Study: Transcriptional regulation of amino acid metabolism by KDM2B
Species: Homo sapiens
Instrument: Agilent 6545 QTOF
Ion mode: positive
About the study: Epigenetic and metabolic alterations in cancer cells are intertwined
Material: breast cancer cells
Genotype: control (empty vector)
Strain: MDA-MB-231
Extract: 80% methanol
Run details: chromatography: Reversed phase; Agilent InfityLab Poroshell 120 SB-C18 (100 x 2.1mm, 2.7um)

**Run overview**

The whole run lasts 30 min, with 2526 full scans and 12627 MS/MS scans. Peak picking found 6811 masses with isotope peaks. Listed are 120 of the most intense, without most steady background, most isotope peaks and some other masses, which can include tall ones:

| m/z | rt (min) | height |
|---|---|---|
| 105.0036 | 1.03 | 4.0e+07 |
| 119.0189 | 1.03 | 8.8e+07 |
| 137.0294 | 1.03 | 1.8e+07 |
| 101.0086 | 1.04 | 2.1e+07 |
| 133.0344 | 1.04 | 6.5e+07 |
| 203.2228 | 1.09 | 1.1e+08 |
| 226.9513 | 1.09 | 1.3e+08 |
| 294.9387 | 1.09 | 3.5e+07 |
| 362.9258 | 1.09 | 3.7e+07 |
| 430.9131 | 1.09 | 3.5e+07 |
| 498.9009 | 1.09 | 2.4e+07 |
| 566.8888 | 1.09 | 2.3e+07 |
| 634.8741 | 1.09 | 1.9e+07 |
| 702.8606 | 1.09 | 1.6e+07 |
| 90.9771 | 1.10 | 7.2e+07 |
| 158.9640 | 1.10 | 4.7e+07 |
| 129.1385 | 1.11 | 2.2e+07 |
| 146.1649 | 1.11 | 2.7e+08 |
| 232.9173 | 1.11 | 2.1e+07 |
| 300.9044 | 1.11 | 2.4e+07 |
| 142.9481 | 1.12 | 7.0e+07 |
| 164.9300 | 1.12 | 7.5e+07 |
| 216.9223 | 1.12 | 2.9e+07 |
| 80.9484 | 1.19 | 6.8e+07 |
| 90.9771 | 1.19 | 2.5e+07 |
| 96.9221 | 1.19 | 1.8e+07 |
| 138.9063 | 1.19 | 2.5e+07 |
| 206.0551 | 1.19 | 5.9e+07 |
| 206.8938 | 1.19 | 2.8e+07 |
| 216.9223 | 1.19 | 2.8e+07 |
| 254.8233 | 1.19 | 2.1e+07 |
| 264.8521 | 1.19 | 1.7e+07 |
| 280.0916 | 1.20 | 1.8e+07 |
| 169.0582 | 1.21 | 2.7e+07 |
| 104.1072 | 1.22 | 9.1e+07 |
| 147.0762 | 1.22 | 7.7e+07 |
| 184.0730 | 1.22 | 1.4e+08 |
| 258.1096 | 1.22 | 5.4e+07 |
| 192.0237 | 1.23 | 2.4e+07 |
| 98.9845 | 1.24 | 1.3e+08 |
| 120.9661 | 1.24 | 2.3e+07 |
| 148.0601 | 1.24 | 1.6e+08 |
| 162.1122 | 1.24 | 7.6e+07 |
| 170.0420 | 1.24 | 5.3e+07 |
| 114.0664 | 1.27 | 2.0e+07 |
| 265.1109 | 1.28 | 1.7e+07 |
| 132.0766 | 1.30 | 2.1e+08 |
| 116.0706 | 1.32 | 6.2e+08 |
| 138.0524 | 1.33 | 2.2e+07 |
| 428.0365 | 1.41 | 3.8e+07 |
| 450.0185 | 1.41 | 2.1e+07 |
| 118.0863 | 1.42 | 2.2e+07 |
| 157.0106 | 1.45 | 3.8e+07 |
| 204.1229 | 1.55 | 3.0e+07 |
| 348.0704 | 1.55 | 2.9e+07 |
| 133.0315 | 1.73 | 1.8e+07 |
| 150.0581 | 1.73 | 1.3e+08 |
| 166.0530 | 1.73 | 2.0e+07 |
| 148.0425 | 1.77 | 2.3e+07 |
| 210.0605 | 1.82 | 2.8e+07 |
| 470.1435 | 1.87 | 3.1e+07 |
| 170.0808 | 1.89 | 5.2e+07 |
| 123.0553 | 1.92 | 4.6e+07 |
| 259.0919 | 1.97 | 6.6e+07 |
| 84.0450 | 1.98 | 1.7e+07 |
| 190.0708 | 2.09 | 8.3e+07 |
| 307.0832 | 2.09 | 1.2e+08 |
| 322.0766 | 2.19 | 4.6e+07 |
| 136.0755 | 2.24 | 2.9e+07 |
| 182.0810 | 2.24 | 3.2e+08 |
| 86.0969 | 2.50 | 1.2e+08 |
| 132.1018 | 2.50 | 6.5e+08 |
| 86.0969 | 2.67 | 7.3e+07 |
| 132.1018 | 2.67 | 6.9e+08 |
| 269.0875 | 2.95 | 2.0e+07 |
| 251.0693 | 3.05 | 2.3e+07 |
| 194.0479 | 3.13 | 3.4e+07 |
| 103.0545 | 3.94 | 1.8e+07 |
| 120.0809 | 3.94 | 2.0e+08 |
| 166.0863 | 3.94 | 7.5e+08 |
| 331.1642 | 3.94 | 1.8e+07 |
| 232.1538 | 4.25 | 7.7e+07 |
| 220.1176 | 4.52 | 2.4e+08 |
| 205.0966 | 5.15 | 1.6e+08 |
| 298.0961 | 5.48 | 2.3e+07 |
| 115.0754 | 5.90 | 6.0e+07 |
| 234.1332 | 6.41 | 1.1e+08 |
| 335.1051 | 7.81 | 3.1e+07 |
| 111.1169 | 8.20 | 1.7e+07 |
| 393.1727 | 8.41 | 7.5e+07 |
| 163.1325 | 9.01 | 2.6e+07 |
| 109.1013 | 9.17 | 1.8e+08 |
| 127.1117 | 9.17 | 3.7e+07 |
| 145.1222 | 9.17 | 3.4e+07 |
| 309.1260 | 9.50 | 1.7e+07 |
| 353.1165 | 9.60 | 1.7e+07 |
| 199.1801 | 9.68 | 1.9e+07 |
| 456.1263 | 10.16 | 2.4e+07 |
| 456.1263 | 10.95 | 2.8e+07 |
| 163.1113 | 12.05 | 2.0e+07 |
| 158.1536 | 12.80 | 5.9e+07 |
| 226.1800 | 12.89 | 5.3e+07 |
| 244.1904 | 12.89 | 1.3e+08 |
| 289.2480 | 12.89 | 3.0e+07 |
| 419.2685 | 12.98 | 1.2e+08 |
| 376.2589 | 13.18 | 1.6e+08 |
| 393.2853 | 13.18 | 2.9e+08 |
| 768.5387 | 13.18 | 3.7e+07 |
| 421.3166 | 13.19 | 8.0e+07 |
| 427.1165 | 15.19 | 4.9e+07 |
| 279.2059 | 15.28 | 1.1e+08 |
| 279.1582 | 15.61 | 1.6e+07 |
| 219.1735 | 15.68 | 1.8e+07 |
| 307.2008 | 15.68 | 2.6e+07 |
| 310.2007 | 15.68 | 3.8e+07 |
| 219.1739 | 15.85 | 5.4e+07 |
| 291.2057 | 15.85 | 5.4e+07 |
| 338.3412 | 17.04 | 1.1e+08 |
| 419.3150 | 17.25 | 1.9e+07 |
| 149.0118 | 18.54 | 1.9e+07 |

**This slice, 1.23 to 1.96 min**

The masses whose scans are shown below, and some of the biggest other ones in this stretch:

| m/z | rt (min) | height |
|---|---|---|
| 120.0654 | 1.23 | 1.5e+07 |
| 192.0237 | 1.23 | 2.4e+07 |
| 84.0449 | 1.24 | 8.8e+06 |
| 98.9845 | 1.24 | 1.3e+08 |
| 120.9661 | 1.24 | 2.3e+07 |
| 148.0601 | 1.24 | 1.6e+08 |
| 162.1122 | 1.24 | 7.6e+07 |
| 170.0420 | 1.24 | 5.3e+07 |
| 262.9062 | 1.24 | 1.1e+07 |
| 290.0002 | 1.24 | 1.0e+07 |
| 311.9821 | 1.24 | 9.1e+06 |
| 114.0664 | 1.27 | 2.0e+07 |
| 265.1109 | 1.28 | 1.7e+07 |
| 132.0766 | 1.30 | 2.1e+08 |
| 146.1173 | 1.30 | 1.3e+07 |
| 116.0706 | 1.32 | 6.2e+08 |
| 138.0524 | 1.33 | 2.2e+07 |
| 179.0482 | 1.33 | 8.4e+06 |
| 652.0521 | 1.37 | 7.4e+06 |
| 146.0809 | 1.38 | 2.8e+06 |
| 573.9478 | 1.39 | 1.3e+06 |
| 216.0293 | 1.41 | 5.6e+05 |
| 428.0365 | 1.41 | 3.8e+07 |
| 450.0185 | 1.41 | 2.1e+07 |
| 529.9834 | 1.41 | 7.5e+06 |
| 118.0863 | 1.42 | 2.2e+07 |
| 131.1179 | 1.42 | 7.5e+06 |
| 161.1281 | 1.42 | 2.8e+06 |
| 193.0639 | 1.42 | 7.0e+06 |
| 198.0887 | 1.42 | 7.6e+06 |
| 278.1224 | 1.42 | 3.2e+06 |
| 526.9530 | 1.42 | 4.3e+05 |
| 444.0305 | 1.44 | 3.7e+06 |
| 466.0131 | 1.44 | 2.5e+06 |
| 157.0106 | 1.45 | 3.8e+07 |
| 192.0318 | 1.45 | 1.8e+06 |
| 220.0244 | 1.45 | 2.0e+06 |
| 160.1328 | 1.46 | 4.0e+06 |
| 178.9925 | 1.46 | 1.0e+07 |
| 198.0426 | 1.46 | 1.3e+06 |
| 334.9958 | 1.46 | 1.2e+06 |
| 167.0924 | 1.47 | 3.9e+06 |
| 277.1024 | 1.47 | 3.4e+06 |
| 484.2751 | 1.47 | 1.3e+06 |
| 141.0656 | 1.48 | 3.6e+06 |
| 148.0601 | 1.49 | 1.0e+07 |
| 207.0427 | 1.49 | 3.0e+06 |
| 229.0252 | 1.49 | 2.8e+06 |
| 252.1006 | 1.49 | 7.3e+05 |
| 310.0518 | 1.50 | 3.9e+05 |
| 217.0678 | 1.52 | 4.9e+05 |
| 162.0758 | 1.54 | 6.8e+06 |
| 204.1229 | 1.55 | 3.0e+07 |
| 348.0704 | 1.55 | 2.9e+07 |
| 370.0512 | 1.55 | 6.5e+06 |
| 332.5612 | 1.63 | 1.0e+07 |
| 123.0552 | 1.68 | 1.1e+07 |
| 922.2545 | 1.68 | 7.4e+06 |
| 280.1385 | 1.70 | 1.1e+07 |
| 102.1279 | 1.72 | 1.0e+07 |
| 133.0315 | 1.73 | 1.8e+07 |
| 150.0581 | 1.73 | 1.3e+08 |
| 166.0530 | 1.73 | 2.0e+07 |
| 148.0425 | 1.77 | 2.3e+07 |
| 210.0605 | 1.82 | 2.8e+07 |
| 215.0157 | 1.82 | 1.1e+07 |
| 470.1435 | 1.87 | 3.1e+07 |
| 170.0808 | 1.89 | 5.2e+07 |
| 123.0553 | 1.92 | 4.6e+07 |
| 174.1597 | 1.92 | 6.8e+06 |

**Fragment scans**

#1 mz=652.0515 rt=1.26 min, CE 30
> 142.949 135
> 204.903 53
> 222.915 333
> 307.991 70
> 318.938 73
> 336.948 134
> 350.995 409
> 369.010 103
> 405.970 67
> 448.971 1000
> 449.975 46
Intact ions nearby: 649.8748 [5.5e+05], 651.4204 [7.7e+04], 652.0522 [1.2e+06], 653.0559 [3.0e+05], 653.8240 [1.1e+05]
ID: Likely inorganic or metal-containing ion. (p = 0.80)

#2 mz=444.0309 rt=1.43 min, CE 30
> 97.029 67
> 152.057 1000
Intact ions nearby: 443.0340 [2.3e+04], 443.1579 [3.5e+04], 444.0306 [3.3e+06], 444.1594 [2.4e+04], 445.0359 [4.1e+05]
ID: Tentatively Guanosine diphosphate, Nc1nc(=O)c2ncn(C3OC(COP(=O)(O)OP(=O)(O)O)C(O)C3O)c2[nH]1 or a related isomer (C10H15N5O11P2, [M+H]+). (p = 0.67). Likely class: Purine nucleotides.
Assigned peaks:
  m/z 97.029 C5H5O2+
  m/z 152.057 C5H6N5O+
Ranked candidates for C10H15N5O11P2 [M+H]+:
  Guanosine diphosphate, Nc1nc(=O)c2ncn(C3OC(COP(=O)(O)OP(=O)(O)O)C(O)C3O)c2[nH]1, p=0.40
  N=C1c2ncn(C3OC(COP(=O)(O)OP(=O)(O)O)C(O)C3O)c2NC2ON12, p=0.04
  none of these, p=0.56

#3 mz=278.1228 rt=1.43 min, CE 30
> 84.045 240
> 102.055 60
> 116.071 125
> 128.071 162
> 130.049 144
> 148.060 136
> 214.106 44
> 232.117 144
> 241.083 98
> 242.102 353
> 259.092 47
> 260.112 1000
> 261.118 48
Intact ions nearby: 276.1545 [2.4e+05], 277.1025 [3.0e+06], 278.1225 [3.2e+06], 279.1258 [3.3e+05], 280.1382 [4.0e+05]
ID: Tentative composition C11H20NO7+. The call may need more than this one scan.

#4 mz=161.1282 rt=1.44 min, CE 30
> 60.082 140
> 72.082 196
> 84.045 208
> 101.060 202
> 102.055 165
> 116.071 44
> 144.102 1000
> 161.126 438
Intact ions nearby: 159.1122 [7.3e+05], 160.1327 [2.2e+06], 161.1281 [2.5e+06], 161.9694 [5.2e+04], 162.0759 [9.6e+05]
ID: The ion is C7H17N2O2+. A better scan would help confirm this. (p = 0.96).
Assigned peaks:
  m/z 60.082 C3H10N+
  m/z 72.082 C4H10N+
  m/z 84.045 C4H6NO+
  m/z 101.060 C5H9O2+
  m/z 102.055 C4H8NO2+
  m/z 116.071 C5H10NO2+
  m/z 144.102 C7H14NO2+

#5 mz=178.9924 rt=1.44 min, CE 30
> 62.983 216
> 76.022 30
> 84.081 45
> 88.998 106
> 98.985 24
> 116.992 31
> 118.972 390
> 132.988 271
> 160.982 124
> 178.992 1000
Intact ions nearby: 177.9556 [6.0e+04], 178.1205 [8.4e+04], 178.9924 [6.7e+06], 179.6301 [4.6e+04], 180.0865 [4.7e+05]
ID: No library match. Formula: undetermined. Losses from the precursor: H2O to 160.982, CH2O2 to 132.988, C2H4O2 to 118.972.

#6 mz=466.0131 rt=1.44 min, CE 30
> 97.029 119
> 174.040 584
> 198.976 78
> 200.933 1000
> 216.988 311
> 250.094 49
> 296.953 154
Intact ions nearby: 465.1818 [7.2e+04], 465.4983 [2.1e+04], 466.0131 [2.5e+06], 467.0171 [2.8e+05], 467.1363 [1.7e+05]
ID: Elutes with scan 2, and together they fit one molecule, C10H15N5O11P2, as [M+H]+ there and [M+Na]+ here. The ion is then C10H15N5NaO11P2+.
Assigned peaks:
  m/z 97.029 C5H5O2+
  m/z 198.976 C2H4N2O7P+
  m/z 216.988 C5H7NaO6P+
  m/z 250.094 C10H12N5O3+

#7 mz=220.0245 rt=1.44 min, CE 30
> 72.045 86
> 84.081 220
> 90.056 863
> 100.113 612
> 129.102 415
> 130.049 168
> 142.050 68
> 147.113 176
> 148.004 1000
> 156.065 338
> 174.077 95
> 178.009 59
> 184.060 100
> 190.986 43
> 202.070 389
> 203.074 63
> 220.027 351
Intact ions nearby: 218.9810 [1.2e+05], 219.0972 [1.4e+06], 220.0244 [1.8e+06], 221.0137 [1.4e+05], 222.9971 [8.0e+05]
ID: Tentative composition C5H11NNaO5S+. This ion alone may not settle the call. (p = 0.77).
Assigned peaks:
  m/z 72.045 C3H6NO+
  m/z 84.081 C5H10N+
  m/z 90.056 C3H8NO2+
  m/z 130.049 C5H8NO3+
  m/z 148.004 C2H7NNaO3S+
  m/z 220.027 C5H11NNaO5S+ precursor

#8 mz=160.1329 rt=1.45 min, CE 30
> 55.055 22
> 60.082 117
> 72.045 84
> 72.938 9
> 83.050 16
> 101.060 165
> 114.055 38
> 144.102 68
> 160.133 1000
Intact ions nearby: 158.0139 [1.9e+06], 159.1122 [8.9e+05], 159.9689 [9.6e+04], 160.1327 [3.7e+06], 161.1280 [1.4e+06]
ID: The ion is C8H18NO2+. (p = 1.00).
Assigned peaks:
  m/z 55.055 C4H7+
  m/z 60.082 C3H10N+
  m/z 72.045 C3H6NO+
  m/z 83.050 C5H7O+
  m/z 101.060 C5H9O2+
  m/z 144.102 C7H14NO2+
  m/z 160.133 C8H18NO2+ precursor

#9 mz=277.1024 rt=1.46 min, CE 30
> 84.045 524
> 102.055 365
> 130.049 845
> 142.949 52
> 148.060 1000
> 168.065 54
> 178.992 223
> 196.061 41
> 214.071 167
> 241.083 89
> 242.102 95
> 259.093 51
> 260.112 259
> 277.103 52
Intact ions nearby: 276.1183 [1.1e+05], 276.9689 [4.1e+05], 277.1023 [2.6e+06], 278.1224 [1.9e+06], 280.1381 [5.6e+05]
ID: Likely formula C10H16N2O7 ([M+H]+, ion C10H17N2O7+). A better scan would help confirm this. (p = 0.92).
Assigned peaks:
  m/z 84.045 C4H6NO+
  m/z 102.055 C4H8NO2+
  m/z 130.049 C5H8NO3+
  m/z 168.065 C8H10NO3+
  m/z 196.061 C9H10NO4+
  m/z 241.083 C10H13N2O5+
  m/z 259.093 C10H15N2O6+
  m/z 277.103 C10H17N2O7+ precursor
Ranked candidates for C10H16N2O7 [M+H]+:
  Glu-glu, NC(CCC(=O)O)C(=O)NC(CCC(=O)O)C(=O)O, p=0.10
  .gamma.-Glutamyl-L-glutamic Acid, NC(CCC(=O)NC(CCC(=O)O)C(=O)O)C(=O)O, p=0.03
  none of these, p=0.87

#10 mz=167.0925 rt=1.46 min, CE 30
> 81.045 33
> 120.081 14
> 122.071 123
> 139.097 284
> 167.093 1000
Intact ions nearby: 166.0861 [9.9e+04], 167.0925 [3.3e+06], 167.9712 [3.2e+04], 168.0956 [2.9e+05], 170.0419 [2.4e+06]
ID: Tentative composition C7H11N4O+. The call may need more than this one scan.

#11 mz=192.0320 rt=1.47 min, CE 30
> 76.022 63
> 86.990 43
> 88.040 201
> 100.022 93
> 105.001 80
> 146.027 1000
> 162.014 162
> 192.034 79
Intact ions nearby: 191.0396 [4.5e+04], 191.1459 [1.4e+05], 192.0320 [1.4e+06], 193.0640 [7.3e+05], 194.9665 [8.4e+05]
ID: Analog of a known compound (CC(NC(CS)C(=O)O)C(=O)O); mass difference -2.0157, -H2. That gives C6H9NO4S ([M+H]+). Most simply two fewer hydrogens (one more ring or double bond), position undetermined. The formula is firmer than the structure.
Assigned peaks:
  m/z 76.022 C2H6NS+
  m/z 86.990 C3H3OS+
  m/z 88.040 C3H6NO2+
  m/z 100.022 C4H6NS+
  m/z 105.001 C3H5O2S+
  m/z 146.027 C5H8NO2S+
  m/z 192.034 C6H10NO4S+ precursor

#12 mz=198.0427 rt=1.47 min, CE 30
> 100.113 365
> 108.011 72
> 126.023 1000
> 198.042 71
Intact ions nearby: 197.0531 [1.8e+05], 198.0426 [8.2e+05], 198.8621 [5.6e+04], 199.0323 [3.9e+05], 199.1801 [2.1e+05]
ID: Tentative composition C5H12NO5S+. (p = 0.79).
Assigned peaks:
  m/z 108.011 C2H6NO2S+
  m/z 126.023 C2H8NO3S+
  m/z 198.042 C5H12NO5S+ precursor
Ranked candidates for C5H11NO5S [M+H]+:
  O=C(CCO)NCCS(=O)(=O)O (in silico), p=0.13
  3-(2-sulfoethylamino)propanoic acid, O=C(O)CCNCCS(=O)(=O)O, p=0.04
  none of these, p=0.83

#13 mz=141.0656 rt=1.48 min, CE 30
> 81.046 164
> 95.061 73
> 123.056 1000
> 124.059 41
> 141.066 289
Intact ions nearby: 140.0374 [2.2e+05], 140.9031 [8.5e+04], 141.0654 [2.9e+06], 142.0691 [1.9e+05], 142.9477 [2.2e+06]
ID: Tentatively imidazole propionate, O=C(O)CCc1c[nH]cn1 (C6H8N2O2, [M+H]+). (p = 0.53). Likely class: Azoles.
Assigned peaks:
  m/z 81.046 C4H5N2+
  m/z 95.061 C5H7N2+
  m/z 123.056 C6H7N2O+
  m/z 141.066 C6H9N2O2+ precursor
Ranked candidates for C6H8N2O2 [M+H]+:
  imidazole propionate, O=C(O)CCc1c[nH]cn1, p=0.53
  2-(1,2-dihydropyrazin-2-yl)acetic acid, O=C(O)CC1C=NC=CN1, p=0.05
  none of these, p=0.42

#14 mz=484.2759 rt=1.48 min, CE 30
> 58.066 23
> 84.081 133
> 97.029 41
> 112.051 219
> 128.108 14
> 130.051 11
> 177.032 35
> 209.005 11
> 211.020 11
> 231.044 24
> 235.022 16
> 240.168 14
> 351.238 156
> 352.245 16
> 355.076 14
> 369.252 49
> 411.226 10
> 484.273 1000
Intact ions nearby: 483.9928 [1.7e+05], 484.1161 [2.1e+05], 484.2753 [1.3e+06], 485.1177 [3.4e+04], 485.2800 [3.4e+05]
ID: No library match. Formula candidates: C22H38N5O7+ 0.09. Low-mass fragments fit 128.108 C7H14NO+, 112.051 C4H6N3O+, 97.029 C5H5O2+, 84.081 C5H10N+, 58.066 C3H8N+. Commonly read as 84.081 (lysine or pipecolate immonium), though other structures fit.

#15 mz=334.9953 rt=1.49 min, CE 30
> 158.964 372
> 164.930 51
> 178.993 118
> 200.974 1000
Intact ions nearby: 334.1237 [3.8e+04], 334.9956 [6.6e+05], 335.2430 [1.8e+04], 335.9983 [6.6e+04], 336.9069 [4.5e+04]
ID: Likely inorganic or metal-containing ion. (p = 0.80)

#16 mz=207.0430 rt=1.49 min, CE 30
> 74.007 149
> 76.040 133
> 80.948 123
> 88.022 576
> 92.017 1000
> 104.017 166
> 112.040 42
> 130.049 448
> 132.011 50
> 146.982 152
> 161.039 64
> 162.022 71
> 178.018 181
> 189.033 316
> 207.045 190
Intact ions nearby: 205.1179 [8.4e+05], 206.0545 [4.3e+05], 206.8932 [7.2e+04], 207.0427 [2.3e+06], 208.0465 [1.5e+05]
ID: Likely formula C6H10N2O4S ([M+H]+, ion C6H11N2O4S+). (p = 0.78). Likely class: Carboxylic acids and derivatives.
Assigned peaks:
  m/z 74.007 C2H4NS+
  m/z 76.040 C2H6NO2+
  m/z 88.022 C3H6NS+
  m/z 92.017 C2H6NOS+
  m/z 104.017 C3H6NOS+
  m/z 112.040 C5H6NO2+
  m/z 130.049 C5H8NO3+
  m/z 161.039 C5H9N2O2S+
  m/z 162.022 C5H8NO3S+
  m/z 178.018 C5H8NO4S+
  m/z 189.033 C6H9N2O3S+
  m/z 207.045 C6H11N2O4S+ precursor
Ranked candidates for C6H10N2O4S [M+H]+:
  O=C(O)CNC(=O)C1CS(=O)CN1 (in silico), p=0.13
  none of these, p=0.87

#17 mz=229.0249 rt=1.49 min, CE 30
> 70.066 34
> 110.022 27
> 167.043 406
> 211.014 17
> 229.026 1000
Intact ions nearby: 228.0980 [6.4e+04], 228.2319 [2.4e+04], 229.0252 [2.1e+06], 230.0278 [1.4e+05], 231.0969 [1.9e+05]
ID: Appears at about the same time as scan 16, and the two masses fit one molecule, C6H10N2O4S, as [M+H]+ there and [M+Na]+ here. That would make the ion C6H10N2NaO4S+.
Assigned peaks:
  m/z 70.066 C4H8N+
  m/z 110.022 C3H5NNaO2+
  m/z 167.043 C5H8N2NaO3+
  m/z 229.026 C6H10N2NaO4S+ precursor
Ranked candidates for C6H10N2O4S [M+Na]+:
  O=C(O)CNC(=O)C1CS(=O)CN1 (in silico), p=0.19
  none of these, p=0.81

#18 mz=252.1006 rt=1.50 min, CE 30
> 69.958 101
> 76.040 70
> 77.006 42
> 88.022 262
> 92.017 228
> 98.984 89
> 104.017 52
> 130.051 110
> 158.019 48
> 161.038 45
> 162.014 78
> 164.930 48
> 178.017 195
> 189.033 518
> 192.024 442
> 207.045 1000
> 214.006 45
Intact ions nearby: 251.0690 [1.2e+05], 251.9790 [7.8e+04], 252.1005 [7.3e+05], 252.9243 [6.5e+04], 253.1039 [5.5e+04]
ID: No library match. Formula: undetermined. Losses from the precursor: C2H7N to 207.045. Low-mass fragments fit 76.040 C2H6NO2+.

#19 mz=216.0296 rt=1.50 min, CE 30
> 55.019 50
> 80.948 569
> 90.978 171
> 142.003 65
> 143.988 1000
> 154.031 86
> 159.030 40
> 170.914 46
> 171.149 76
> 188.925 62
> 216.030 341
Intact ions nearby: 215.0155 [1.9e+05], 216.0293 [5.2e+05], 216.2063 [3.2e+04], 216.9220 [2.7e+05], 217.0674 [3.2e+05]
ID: Likely formula C6H11NO4S ([M+Na]+, ion C6H11NNaO4S+). (p = 0.86). Likely class: Carboxylic acids and derivatives. This ion alone may not settle the call.
Assigned peaks:
  m/z 55.019 C3H3O+
  m/z 154.031 C5H9NNaOS+
  m/z 216.030 C6H11NNaO4S+ precursor

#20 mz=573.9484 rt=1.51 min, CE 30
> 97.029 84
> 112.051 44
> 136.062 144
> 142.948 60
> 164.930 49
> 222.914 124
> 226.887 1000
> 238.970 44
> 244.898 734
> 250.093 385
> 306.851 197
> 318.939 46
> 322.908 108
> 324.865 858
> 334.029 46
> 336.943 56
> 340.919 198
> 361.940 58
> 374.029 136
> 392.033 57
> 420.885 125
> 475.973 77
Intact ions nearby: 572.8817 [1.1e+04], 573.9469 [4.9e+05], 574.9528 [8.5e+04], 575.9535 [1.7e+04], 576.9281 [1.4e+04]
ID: Likely inorganic or metal-containing ion. (p = 0.80)

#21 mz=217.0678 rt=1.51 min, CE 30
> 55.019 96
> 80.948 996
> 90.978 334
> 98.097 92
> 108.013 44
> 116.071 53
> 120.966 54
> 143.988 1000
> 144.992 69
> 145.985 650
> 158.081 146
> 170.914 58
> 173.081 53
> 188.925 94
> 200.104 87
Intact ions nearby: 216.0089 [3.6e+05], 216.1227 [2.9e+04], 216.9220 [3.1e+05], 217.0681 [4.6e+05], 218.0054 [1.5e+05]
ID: Tentative composition C7H14NaO6+. The call may need more than this one scan. Much of the strong signal is not assigned to this ion.

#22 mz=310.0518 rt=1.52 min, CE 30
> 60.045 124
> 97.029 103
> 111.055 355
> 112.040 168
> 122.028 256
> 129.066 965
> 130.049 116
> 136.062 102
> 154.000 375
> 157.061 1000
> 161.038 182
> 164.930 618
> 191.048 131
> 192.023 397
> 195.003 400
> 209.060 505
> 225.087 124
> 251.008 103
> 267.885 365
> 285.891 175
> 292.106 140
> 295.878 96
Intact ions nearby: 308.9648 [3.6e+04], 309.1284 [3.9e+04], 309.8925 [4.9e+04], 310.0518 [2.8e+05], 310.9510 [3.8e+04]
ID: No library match. Formula: undetermined. Low-mass fragments fit 97.029 C5H5O2+, 60.045 C2H6NO+.

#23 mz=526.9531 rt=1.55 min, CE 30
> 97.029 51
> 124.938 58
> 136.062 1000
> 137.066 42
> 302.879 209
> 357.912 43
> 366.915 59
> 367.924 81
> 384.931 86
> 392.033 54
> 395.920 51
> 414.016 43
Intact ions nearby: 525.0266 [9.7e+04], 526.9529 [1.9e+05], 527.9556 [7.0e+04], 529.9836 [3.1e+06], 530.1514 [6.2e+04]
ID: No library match. Formula: undetermined. Low-mass fragments fit 136.062 C5H6N5+, 97.029 C5H5O2+. Commonly read as 136.062 (protonated adenine), though other structures fit.

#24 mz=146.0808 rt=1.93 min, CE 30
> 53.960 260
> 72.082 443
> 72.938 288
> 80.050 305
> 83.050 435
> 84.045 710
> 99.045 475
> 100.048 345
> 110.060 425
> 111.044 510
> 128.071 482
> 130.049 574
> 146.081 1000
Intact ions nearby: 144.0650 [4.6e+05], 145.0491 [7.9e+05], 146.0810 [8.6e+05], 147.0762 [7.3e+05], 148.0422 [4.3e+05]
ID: The ion is C6H12NO3+. (p = 0.95).
Assigned peaks:
  m/z 72.082 C4H10N+
  m/z 80.050 C5H6N+
  m/z 83.050 C5H7O+
  m/z 84.045 C4H6NO+
  m/z 99.045 C5H7O2+
  m/z 110.060 C6H8NO+
  m/z 111.044 C6H7O2+
  m/z 128.071 C6H10NO2+
  m/z 130.049 C5H8NO3+
  m/z 146.081 C6H12NO3+ precursor

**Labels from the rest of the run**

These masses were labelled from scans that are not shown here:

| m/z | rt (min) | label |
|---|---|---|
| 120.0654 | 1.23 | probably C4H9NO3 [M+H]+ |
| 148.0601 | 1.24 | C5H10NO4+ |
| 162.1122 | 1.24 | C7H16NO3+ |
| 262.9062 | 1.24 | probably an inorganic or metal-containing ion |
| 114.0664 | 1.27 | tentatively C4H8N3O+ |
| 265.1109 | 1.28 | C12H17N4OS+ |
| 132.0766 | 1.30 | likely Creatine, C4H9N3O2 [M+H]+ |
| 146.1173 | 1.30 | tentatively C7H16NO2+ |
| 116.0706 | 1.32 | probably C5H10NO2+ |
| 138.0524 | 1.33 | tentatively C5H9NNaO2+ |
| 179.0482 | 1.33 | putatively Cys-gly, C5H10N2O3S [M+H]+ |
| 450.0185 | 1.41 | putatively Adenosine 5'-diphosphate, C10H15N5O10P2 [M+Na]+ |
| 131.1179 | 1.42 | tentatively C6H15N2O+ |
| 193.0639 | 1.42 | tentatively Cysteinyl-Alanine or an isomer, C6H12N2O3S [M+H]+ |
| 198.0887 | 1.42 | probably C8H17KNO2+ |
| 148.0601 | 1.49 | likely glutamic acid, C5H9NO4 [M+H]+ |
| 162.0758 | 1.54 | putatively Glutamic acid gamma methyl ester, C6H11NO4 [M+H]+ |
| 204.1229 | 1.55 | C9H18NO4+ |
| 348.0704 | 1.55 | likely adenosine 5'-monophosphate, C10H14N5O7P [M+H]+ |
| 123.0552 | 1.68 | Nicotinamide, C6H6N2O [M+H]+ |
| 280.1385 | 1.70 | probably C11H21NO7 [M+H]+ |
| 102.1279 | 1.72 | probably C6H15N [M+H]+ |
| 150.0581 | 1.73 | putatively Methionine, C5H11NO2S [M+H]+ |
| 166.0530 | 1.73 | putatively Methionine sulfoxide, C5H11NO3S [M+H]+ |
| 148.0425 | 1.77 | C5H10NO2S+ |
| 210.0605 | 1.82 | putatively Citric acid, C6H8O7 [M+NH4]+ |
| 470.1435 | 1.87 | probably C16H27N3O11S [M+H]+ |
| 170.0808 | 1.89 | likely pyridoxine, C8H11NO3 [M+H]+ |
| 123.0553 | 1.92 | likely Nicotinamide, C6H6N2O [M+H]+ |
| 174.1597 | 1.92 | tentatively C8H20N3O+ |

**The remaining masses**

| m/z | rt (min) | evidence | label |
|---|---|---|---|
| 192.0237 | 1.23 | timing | probably [M+2Na-H]+ of the molecule that gives 148.0601 (C5H9NO4) |
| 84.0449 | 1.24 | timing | probably [M+H-2H2O]+ of the molecule that gives 120.0654 (C4H9NO3) |
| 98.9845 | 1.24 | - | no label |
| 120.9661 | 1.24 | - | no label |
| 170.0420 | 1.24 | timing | probably [M+Na]+ of the molecule that gives 148.0601 (C5H9NO4) |
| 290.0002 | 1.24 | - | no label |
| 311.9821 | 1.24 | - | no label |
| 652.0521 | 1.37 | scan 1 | probably an inorganic or metal-containing ion |
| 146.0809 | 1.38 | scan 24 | C6H12NO3+ |
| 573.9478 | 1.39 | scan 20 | probably an inorganic or metal-containing ion |
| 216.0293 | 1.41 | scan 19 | probably C6H11NO4S [M+Na]+ |
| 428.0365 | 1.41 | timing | probably [M+H]+ of the molecule that gives 450.0185 (putatively Adenosine 5'-diphosphate) |
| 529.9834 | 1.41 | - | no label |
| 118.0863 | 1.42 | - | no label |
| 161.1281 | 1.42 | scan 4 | probably C7H17N2O2+ |
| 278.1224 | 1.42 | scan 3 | tentatively C11H20NO7+ |
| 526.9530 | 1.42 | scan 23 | no label |
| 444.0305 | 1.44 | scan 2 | tentatively Guanosine diphosphate or an isomer, C10H15N5O11P2 [M+H]+ |
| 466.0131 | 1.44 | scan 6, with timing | probably [M+Na]+ of the molecule that gives 444.0305 (tentatively Guanosine diphosphate or an isomer) |
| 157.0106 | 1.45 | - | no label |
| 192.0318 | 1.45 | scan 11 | probably C6H9NO4S [M+H]+ |
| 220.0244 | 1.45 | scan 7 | tentatively C5H11NNaO5S+ |
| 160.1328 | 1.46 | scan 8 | C8H18NO2+ |
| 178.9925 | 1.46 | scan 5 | no label |
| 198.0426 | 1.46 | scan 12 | tentatively C5H12NO5S+ |
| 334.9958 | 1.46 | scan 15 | probably an inorganic or metal-containing ion |
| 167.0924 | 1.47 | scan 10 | tentatively C7H11N4O+ |
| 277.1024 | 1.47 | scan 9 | probably C10H16N2O7 [M+H]+ |
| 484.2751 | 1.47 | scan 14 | no label |
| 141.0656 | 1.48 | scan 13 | tentatively imidazole propionate, C6H8N2O2 [M+H]+ |
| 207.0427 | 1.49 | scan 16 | probably C6H10N2O4S [M+H]+ |
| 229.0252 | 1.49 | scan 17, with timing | probably [M+Na]+ of the molecule that gives 207.0427 (C6H10N2O4S) |
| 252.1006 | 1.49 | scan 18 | no label |
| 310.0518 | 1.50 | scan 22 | no label |
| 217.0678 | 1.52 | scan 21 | tentatively C7H14NaO6+ (the spectrum may be mixed) |
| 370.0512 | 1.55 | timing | probably [M+Na]+ of the molecule that gives 348.0704 (likely adenosine 5'-monophosphate) |
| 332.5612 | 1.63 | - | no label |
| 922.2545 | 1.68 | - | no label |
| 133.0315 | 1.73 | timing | probably [M+H-NH3]+ of the molecule that gives 150.0581 (putatively Methionine) |
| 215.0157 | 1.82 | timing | probably [M+Na]+ of the molecule that gives 210.0605 (putatively Citric acid) |

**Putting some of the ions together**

- At 1.23 min, 2 masses probably come from one molecule, C4H9NO3: 120.0654 [M+H]+ and 84.0449 [M+H-2H2O]+.
- At 1.24 min, 3 masses probably come from one molecule, C5H9NO4: 148.0601 [M+H]+, 170.0420 [M+Na]+ and 192.0237 [M+2Na-H]+.
- At 1.41 min, 2 masses probably come from one molecule, putatively Adenosine 5'-diphosphate (C10H15N5O10P2): 450.0185 [M+Na]+ and 428.0365 [M+H]+.
- At 1.44 min, 2 masses probably come from one molecule, tentatively Guanosine diphosphate or an isomer (C10H15N5O11P2): 444.0305 [M+H]+ and 466.0131 [M+Na]+.
- At 1.49 min, 2 masses probably come from one molecule, C6H10N2O4S: 207.0427 [M+H]+ and 229.0252 [M+Na]+.
- At 1.55 min, 2 masses probably come from one molecule, likely adenosine 5'-monophosphate (C10H14N5O7P): 348.0704 [M+H]+ and 370.0512 [M+Na]+.
- At 1.73 min, 2 masses probably come from one molecule, putatively Methionine (C5H11NO2S): 150.0581 [M+H]+ and 133.0315 [M+H-NH3]+.
- At 1.82 min, 2 masses probably come from one molecule, putatively Citric acid (C6H8O7): 210.0605 [M+NH4]+ and 215.0157 [M+Na]+.